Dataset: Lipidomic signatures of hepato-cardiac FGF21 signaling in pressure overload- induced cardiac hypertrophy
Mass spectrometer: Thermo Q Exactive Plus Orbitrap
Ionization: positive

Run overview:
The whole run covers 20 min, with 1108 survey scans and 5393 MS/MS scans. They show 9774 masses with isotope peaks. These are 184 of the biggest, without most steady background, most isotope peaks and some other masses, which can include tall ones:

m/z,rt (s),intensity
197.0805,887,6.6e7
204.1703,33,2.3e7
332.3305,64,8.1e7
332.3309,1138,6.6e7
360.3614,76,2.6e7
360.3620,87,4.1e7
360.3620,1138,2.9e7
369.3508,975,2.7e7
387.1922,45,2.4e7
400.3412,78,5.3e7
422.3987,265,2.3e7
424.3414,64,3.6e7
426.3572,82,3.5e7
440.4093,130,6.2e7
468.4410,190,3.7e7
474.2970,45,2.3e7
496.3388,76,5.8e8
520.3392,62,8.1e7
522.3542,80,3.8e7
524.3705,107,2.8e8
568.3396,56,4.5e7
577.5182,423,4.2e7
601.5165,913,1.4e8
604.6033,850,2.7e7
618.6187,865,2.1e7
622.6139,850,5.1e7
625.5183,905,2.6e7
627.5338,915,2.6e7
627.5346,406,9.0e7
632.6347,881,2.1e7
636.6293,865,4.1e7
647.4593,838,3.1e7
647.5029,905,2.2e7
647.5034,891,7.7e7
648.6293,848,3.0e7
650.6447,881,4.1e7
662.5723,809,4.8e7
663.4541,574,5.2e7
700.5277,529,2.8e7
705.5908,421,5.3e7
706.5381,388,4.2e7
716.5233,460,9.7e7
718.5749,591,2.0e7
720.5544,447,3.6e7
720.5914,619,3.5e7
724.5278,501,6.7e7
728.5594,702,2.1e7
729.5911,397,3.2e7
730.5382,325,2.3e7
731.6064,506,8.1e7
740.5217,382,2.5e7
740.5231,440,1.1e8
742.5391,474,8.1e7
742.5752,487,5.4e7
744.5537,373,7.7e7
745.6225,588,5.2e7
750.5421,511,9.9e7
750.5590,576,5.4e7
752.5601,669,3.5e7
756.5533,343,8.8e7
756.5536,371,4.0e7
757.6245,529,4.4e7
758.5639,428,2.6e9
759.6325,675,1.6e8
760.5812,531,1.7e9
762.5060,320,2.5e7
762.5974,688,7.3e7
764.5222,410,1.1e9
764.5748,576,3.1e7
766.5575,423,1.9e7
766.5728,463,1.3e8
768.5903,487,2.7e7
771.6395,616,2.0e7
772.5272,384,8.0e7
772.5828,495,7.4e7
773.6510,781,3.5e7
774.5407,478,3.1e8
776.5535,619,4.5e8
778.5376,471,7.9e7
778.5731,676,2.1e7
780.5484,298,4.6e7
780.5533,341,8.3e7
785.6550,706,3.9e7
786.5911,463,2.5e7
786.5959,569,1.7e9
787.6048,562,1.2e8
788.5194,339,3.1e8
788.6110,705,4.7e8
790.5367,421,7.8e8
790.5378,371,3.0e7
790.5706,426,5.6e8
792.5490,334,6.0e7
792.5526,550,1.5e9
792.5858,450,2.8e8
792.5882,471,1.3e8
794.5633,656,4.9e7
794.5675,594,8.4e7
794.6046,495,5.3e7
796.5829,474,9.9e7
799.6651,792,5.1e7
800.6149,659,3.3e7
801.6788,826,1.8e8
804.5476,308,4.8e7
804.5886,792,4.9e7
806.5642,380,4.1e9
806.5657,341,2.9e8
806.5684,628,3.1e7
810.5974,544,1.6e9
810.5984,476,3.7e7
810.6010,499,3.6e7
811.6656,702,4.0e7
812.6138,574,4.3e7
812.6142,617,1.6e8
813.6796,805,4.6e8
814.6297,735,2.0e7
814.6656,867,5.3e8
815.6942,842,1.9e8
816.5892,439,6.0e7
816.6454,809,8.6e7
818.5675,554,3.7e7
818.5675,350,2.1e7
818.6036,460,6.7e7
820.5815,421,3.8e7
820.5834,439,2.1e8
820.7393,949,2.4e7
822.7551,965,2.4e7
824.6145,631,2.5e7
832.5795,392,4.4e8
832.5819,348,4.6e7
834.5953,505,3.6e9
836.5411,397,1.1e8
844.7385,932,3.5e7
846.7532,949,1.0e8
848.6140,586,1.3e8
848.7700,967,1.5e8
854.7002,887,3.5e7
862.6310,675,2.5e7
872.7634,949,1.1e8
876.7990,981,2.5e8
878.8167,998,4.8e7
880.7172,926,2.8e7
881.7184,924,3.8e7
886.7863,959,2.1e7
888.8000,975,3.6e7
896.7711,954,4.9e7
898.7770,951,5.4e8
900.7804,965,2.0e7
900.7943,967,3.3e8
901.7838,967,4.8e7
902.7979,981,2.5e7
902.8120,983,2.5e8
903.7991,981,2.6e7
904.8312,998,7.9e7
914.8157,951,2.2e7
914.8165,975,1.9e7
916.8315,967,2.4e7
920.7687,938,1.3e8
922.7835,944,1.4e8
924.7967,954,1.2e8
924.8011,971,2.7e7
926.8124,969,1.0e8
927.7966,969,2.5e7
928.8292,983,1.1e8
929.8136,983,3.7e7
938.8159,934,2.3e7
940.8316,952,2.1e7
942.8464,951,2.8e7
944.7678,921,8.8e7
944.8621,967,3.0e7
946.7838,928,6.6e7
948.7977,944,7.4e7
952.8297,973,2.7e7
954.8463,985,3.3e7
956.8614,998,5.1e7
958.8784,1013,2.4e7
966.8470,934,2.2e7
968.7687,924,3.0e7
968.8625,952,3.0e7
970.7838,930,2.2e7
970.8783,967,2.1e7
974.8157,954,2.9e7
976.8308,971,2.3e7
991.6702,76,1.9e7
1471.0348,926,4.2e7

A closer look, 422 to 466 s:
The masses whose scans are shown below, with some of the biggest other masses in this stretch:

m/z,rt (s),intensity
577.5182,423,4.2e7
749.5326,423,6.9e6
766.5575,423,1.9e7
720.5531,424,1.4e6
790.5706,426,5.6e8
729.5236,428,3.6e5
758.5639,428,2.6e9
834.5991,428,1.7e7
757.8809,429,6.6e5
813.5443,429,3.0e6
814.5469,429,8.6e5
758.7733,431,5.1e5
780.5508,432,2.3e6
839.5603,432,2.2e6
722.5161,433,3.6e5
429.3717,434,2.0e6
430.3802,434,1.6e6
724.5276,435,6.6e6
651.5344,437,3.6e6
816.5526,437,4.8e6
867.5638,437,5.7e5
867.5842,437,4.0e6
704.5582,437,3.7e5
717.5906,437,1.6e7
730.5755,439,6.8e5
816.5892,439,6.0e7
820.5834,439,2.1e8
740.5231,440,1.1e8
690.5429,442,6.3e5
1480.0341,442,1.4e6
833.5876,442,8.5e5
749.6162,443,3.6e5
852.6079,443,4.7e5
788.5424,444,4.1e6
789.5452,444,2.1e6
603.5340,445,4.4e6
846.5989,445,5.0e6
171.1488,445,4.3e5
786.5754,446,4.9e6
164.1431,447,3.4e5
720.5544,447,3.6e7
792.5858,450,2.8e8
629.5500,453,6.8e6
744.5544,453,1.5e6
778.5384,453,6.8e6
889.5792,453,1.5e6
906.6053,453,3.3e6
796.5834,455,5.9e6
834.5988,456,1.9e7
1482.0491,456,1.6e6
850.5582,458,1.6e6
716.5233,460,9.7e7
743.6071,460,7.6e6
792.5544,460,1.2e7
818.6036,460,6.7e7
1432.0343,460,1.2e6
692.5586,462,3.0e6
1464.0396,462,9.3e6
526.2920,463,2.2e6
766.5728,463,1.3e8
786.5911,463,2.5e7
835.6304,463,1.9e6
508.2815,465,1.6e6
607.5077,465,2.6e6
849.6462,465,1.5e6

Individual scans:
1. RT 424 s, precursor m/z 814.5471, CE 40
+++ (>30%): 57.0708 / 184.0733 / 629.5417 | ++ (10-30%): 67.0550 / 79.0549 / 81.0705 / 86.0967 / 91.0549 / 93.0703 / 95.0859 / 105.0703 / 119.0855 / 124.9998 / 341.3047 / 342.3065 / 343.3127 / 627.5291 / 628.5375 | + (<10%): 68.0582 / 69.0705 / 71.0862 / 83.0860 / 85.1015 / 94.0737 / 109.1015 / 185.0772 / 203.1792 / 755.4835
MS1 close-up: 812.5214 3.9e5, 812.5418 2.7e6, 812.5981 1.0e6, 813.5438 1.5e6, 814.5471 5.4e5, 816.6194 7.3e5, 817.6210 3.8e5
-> Fragments with one fitting formula: 119.0855 C9H11+, 109.1015 C8H13+, 105.0703 C8H9+, 95.0859 C7H11+, 93.0703 C7H9+, 91.0549 C7H7+, 86.0967 C5H12N+, 85.1015 C6H13+, 83.0860 C6H11+, 81.0705 C6H9+, 79.0549 C6H7+, 71.0862 C5H11+, 69.0705 C5H9+, 67.0550 C5H7+, 57.0708 C4H9+. Often a marker: 91.0549 (benzyl or tropylium); isomers are possible.

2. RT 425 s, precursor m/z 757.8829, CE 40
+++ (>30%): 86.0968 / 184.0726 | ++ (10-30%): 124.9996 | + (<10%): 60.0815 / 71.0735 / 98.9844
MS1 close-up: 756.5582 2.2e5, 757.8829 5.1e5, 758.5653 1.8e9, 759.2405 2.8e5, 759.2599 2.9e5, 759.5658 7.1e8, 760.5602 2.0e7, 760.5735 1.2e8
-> Fragments with one fitting formula: 86.0968 C5H12N+, 60.0815 C3H10N+.

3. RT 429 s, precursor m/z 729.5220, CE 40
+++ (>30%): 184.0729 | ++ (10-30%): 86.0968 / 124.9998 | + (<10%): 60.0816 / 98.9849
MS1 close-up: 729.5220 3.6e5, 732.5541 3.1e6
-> Fragments with one fitting formula: 86.0968 C5H12N+, 60.0816 C3H10N+.

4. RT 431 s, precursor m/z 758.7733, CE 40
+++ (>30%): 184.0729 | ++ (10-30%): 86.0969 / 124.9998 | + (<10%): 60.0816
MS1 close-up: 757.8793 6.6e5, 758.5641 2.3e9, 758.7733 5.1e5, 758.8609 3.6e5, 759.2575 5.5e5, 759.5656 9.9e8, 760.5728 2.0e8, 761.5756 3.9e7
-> Fragments with one fitting formula: 86.0969 C5H12N+, 60.0816 C3H10N+. The spectrum may be mixed.

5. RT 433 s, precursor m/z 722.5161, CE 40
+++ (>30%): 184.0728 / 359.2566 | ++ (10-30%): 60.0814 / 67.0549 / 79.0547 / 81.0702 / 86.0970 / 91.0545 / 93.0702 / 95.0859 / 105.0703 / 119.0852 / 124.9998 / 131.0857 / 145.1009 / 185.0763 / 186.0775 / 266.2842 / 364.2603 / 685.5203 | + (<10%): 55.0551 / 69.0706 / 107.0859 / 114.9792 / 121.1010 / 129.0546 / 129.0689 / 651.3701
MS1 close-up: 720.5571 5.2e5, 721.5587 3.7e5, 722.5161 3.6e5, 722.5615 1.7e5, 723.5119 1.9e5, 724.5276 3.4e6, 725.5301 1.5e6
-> Ion formula probably C41H73NO7P+. (p = 0.87).
Annotated peaks:
  364.2603: C18H39NO4P+
  266.2842: C18H36N+
  145.1009: C11H13+
  131.0857: C10H11+
  129.0546: C6H9O3+
  124.9998: C2H6O4P+
  121.1010: C9H13+
  119.0852: C9H11+
  107.0859: C8H11+
  105.0703: C8H9+
  95.0859: C7H11+
  93.0702: C7H9+
  91.0545: C7H7+
  86.0970: C5H12N+
  81.0702: C6H9+
  79.0547: C6H7+
  69.0706: C5H9+
  67.0549: C5H7+
  60.0814: C3H10N+
  55.0551: C4H7+

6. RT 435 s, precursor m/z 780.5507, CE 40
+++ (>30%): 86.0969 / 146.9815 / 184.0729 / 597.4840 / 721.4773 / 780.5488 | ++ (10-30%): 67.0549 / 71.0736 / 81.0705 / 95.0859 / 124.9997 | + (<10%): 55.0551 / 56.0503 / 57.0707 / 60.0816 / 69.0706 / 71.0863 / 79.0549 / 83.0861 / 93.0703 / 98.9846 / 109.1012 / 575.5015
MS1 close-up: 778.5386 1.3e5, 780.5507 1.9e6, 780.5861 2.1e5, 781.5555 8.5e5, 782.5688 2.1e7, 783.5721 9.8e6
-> Composition C42H80NNaO8P+; not identified further. (p = 0.98). Likely class: Glycerophospholipids. Another ion of the same compound would help confirm this.
Annotated peaks:
  780.5488: precursor
  721.4773: C39H71NaO8P+
  146.9815: C2H5NaO4P+
  109.1012: C8H13+
  95.0859: C7H11+
  93.0703: C7H9+
  86.0969: C5H12N+
  83.0861: C6H11+
  81.0705: C6H9+
  79.0549: C6H7+
  71.0863: C5H11+
  69.0706: C5H9+
  67.0549: C5H7+
  60.0816: C3H10N+
  57.0707: C4H9+
  56.0503: C3H6N+
  55.0551: C4H7+

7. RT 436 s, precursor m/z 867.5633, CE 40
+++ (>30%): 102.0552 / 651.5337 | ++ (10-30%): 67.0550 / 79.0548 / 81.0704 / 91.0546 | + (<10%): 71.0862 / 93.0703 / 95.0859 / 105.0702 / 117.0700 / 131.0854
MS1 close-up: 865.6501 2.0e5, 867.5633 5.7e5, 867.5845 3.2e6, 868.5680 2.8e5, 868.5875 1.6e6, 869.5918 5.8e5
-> Fragments with one fitting formula: 117.0700 C9H9+, 105.0702 C8H9+, 102.0552 C4H8NO2+, 95.0859 C7H11+, 93.0703 C7H9+, 91.0546 C7H7+, 81.0704 C6H9+, 79.0548 C6H7+, 71.0862 C5H11+, 67.0550 C5H7+. Often a marker: 91.0546 (benzyl or tropylium); isomers are possible. The spectrum may be mixed.

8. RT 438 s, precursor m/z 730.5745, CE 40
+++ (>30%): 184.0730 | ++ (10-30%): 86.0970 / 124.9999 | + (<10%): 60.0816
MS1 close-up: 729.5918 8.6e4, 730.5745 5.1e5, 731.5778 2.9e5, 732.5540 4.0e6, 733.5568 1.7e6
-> Composition C41H81NO7P+; not identified further. This scan alone may not settle the call. (p = 0.96).
Annotated peaks:
  124.9999: C2H6O4P+
  86.0970: C5H12N+
  60.0816: C3H10N+

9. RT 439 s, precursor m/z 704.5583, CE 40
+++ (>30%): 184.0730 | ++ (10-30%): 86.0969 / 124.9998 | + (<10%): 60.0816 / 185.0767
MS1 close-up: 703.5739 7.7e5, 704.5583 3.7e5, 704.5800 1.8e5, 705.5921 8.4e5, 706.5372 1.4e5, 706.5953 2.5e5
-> ether phosphatidylcholine; PC O-31:1; C39H78NO7P; [M+H]+. Only the total of carbons and double bonds is known.
Annotated peaks:
  124.9998: C2H6O4P+
  86.0969: C5H12N+
  60.0816: C3H10N+

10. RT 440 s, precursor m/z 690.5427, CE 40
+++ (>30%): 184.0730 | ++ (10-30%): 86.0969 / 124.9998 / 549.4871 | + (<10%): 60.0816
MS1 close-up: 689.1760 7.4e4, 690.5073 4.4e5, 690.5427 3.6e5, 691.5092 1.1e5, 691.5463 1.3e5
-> Lipid PC O-30:1 (C38H76NO7P, [M+H]+); chains and positions are not fixed. (p = 0.95).
Annotated peaks:
  549.4871: C35H65O4+
  124.9998: C2H6O4P+
  86.0969: C5H12N+
  60.0816: C3H10N+

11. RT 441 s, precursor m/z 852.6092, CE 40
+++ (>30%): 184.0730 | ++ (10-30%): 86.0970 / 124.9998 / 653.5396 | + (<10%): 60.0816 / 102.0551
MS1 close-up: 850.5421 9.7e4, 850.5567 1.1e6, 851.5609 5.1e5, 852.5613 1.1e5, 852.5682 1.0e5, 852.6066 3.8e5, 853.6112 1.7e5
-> Probably PC 40:5;O, C48H86NO9P, as [M+H]+. (p = 0.72).
Annotated peaks:
  124.9998: C2H6O4P+
  102.0551: C4H8NO2+
  86.0970: C5H12N+
  60.0816: C3H10N+

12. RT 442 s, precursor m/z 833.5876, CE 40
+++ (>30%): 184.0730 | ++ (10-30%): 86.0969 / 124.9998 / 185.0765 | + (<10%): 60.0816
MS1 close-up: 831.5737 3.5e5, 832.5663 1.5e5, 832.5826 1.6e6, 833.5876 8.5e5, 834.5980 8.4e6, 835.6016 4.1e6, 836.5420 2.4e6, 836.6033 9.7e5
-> Probably PC 40:7, C48H82NO8P, as [M+H]+. The selected precursor is its M+1 isotope peak. (p = 0.84)

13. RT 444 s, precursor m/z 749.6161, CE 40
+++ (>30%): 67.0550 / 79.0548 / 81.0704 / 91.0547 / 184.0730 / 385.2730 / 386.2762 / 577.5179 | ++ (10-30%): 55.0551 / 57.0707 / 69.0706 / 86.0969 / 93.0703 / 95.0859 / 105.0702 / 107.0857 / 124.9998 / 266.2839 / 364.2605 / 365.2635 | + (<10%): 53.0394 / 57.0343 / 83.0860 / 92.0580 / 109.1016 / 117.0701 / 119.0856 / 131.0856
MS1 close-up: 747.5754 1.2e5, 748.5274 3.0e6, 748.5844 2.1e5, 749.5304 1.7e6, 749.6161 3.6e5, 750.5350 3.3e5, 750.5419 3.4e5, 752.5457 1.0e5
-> Fragments with one fitting formula: 131.0856 C10H11+, 119.0856 C9H11+, 117.0701 C9H9+, 109.1016 C8H13+, 107.0857 C8H11+, 105.0702 C8H9+, 95.0859 C7H11+, 93.0703 C7H9+, 91.0547 C7H7+, 86.0969 C5H12N+, 83.0860 C6H11+, 81.0704 C6H9+, 79.0548 C6H7+, 69.0706 C5H9+, 67.0550 C5H7+, 57.0707 C4H9+, 57.0343 C3H5O+, 55.0551 C4H7+, 53.0394 C4H5+. Often a marker: 91.0547 (benzyl or tropylium); isomers are possible. Tentative formulas, best first: C41H86N2O7P+ 0.26. The spectrum may be mixed.

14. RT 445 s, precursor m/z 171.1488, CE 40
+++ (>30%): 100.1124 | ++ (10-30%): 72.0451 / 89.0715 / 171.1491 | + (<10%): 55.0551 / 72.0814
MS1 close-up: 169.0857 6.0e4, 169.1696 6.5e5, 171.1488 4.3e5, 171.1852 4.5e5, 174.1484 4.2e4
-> Likely formula C9H18N2O ([M+H]+, ion C9H19N2O+). (p = 0.93).
Annotated peaks:
  171.1491: precursor
  100.1124: C6H14N+
  89.0715: C3H9N2O+
  72.0814: C4H10N+
  72.0451: C3H6NO+
  55.0551: C4H7+
Chance of each structure for C9H18N2O [M+H]+:
  3-amino-N-cyclohexylpropanamide, NCCC(=O)NC1CCCCC1, p=0.04
  1-Cyclohexyl-3-ethylurea, CCNC(=O)NC1CCCCC1, p=0.04
  2-amino-N-cyclohexylpropanamide, CC(N)C(=O)NC1CCCCC1, p=0.03
  not listed, p=0.89

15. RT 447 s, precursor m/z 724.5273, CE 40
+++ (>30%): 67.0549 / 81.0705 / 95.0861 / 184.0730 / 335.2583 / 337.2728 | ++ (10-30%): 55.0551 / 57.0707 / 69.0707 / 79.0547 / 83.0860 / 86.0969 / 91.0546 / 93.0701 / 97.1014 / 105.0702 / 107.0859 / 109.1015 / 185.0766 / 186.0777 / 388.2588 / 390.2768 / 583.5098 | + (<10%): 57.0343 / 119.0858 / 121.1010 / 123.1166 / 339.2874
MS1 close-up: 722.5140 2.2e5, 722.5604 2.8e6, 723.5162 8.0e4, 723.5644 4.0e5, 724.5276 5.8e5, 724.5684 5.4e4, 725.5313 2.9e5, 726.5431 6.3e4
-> Composition C41H75NO7P+; not identified further. (p = 1.00).
Annotated peaks:
  583.5098: C39H67O3+
  390.2768: C20H41NO4P+
  337.2728: C21H37O3+
  335.2583: C21H35O3+
  186.0777: C8H12NO4+
  123.1166: C9H15+
  121.1010: C9H13+
  119.0858: C9H11+
  109.1015: C8H13+
  107.0859: C8H11+
  105.0702: C8H9+
  97.1014: C7H13+
  95.0861: C7H11+
  93.0701: C7H9+
  91.0546: C7H7+
  86.0969: C5H12N+
  83.0860: C6H11+
  81.0705: C6H9+
  79.0547: C6H7+
  69.0707: C5H9+
  67.0549: C5H7+
  57.0707: C4H9+
  57.0343: C3H5O+
  55.0551: C4H7+

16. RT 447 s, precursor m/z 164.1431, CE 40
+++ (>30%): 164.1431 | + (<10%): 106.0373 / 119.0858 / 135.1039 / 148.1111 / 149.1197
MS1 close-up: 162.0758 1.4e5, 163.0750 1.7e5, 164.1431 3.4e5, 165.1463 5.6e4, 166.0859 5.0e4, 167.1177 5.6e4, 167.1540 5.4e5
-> Likely formula C11H17N ([M+H]+, ion C11H18N+). (p = 0.93).
Annotated peaks:
  164.1431: precursor
  149.1197: C10H15N+•
  135.1039: C9H13N+•
  119.0858: C9H11+

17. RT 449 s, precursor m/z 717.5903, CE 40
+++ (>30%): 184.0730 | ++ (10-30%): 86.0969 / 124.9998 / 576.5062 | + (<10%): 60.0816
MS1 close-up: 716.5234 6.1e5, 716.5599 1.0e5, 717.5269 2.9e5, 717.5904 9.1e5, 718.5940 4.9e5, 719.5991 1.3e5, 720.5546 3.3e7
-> Level 3: SM 35:1;O2 | C40H81N2O6P | [M+H]+.
Annotated peaks:
  124.9998: C2H6O4P+
  86.0969: C5H12N+
  60.0816: C3H10N+

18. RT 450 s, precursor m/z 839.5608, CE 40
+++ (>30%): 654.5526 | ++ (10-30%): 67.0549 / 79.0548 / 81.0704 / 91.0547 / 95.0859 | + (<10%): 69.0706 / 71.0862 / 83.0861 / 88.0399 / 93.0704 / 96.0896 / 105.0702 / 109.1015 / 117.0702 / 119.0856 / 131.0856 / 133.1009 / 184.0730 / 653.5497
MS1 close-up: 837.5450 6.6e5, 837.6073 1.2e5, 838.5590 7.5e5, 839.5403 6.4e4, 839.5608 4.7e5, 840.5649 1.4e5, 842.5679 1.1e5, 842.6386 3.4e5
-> Ion formula probably C48H81NaO8P+. Another ion of the same compound would help confirm this. (p = 0.79).
Annotated peaks:
  133.1009: C10H13+
  131.0856: C10H11+
  119.0856: C9H11+
  117.0702: C9H9+
  109.1015: C8H13+
  105.0702: C8H9+
  95.0859: C7H11+
  93.0704: C7H9+
  91.0547: C7H7+
  83.0861: C6H11+
  81.0704: C6H9+
  79.0548: C6H7+
  71.0862: C5H11+
  69.0706: C5H9+
  67.0549: C5H7+

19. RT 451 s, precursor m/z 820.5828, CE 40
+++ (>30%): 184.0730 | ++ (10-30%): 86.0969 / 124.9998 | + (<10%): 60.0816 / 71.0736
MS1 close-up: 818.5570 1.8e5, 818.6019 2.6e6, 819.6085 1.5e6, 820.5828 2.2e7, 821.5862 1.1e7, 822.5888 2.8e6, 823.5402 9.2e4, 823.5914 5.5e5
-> Composition C47H83NO8P+; not identified further. (p = 0.99).
Annotated peaks:
  124.9998: C2H6O4P+
  86.0969: C5H12N+
  60.0816: C3H10N+

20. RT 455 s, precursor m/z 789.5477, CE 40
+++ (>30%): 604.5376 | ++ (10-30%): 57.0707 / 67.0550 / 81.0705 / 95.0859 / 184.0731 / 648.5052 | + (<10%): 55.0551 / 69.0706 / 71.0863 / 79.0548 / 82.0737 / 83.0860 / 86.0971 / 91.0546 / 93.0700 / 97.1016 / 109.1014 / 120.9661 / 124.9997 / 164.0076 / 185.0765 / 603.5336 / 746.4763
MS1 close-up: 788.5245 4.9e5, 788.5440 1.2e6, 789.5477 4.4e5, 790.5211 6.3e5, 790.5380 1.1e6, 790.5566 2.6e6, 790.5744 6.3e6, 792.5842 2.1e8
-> Probably PS 36:2, C42H78NO10P, as [M+H]+. The selected precursor is its M+1 isotope peak. (p = 0.77)

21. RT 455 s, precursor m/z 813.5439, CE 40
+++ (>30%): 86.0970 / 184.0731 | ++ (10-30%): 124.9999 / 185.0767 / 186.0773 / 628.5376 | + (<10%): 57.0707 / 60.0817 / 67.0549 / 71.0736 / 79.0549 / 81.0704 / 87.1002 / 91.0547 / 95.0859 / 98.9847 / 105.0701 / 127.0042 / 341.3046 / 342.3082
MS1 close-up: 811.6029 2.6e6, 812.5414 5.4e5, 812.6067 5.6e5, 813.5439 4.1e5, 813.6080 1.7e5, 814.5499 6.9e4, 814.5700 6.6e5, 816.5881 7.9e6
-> Composition C44H79NO10P+; not identified further. The selected precursor is its M+1 isotope peak. (p = 0.95)

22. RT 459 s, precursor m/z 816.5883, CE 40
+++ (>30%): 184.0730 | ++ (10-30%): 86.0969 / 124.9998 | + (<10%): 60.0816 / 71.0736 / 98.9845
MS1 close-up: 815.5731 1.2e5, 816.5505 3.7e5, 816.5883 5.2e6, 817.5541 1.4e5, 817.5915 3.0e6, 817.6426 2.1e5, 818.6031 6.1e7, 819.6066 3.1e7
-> ether phosphatidylcholine; PC O-40:8; C48H82NO7P; [M+H]+.
Annotated peaks:
  124.9998: C2H6O4P+
  98.9845: H4O4P+
  86.0969: C5H12N+
  60.0816: C3H10N+

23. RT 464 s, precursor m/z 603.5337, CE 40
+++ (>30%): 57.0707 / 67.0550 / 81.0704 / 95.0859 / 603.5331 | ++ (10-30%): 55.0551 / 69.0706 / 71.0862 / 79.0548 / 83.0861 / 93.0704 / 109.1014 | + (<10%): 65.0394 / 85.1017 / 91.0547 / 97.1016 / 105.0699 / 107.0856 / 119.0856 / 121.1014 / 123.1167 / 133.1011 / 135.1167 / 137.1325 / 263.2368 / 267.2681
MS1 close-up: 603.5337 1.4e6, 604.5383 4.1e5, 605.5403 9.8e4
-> Likely formula C39H72O5 ([M+H-H2O]+, ion C39H71O4+). (p = 0.90).
Annotated peaks:
  603.5331: precursor
  267.2681: C18H35O+
  263.2368: C18H31O+
  137.1325: C10H17+
  135.1167: C10H15+
  133.1011: C10H13+
  123.1167: C9H15+
  121.1014: C9H13+
  119.0856: C9H11+
  109.1014: C8H13+
  107.0856: C8H11+
  105.0699: C8H9+
  97.1016: C7H13+
  95.0859: C7H11+
  93.0704: C7H9+
  91.0547: C7H7+
  85.1017: C6H13+
  83.0861: C6H11+
  81.0704: C6H9+
  79.0548: C6H7+
  71.0862: C5H11+
  69.0706: C5H9+
  67.0550: C5H7+
  65.0394: C5H5+
  57.0707: C4H9+
  55.0551: C4H7+

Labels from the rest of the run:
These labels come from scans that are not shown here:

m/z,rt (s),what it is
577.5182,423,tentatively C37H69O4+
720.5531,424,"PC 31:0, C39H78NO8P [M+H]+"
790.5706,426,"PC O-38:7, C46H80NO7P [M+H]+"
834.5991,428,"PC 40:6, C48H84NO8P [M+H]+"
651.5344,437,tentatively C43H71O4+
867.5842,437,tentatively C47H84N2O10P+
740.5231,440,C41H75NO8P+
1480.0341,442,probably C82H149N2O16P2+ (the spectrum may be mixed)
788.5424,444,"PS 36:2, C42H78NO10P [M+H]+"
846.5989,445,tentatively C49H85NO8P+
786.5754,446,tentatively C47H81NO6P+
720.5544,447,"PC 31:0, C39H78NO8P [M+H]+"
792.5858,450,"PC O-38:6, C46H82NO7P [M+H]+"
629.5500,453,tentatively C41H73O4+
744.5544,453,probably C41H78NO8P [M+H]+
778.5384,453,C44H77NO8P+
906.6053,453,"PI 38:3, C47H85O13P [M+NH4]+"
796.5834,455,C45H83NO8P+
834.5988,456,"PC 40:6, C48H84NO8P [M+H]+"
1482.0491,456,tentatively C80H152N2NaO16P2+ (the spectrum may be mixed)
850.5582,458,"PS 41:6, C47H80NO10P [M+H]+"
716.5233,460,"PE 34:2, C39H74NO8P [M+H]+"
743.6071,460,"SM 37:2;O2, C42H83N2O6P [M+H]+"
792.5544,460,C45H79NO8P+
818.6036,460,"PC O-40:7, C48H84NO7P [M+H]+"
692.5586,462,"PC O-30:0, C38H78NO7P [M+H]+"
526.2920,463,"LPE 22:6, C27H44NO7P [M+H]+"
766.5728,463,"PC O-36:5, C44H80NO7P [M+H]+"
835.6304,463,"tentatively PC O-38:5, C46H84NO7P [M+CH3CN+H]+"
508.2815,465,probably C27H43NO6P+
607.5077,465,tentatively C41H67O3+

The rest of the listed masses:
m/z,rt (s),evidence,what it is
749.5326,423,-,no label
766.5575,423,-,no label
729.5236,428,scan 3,no label
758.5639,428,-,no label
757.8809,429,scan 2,no label
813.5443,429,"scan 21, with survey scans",probably an isotope peak of 812.5410
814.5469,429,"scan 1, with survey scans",probably an isotope peak of 812.5410
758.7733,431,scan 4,no label
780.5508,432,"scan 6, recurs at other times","probably C42H80NNaO8P+ (perhaps background, or a peak's tail)"
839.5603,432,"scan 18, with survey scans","probably an isotope peak of 838.5574, and not the ion that its scan alone suggests"
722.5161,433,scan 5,tentatively C41H73NO7P+
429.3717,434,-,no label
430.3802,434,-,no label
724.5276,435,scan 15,C41H75NO7P+
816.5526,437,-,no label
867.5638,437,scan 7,no label
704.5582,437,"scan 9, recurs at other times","PC O-31:1, C39H78NO7P [M+H]+ (perhaps background, or a peak's tail)"
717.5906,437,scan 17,"SM 35:1;O2, C40H81N2O6P [M+H]+"
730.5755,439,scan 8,probably C41H81NO7P+
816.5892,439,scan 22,"PC O-40:8, C48H82NO7P [M+H]+"
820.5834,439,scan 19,C47H83NO8P+
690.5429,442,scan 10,"PC O-30:1, C38H76NO7P [M+H]+"
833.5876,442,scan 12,perhaps an isotope peak of C48H83NO8P+
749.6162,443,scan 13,no label
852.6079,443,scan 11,"likely PC 40:5;O, C48H86NO9P [M+H]+"
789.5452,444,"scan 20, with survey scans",probably an isotope peak of 788.5424
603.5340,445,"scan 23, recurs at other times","probably C39H72O5 [M+H-H2O]+ (perhaps background, or a peak's tail)"
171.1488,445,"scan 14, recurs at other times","probably C9H18N2O [M+H]+ (perhaps background, or a peak's tail)"
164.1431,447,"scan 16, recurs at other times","probably C11H17N [M+H]+ (perhaps background, or a peak's tail)"
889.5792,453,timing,probably [M+H]+ of the molecule that gives 906.6053 (PI 38:3)
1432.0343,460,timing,probably [2M+H]+ of the molecule that gives 716.5233 (PE 34:2)
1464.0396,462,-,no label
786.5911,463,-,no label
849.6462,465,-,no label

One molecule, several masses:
- At 453 s, 2 masses probably come from one molecule, PI 38:3 (C47H85O13P): 906.6053 [M+NH4]+ and 889.5792 [M+H]+.
- At 460 s, 2 masses probably come from one molecule, PE 34:2 (C39H74NO8P): 716.5233 [M+H]+ and 1432.0343 [2M+H]+.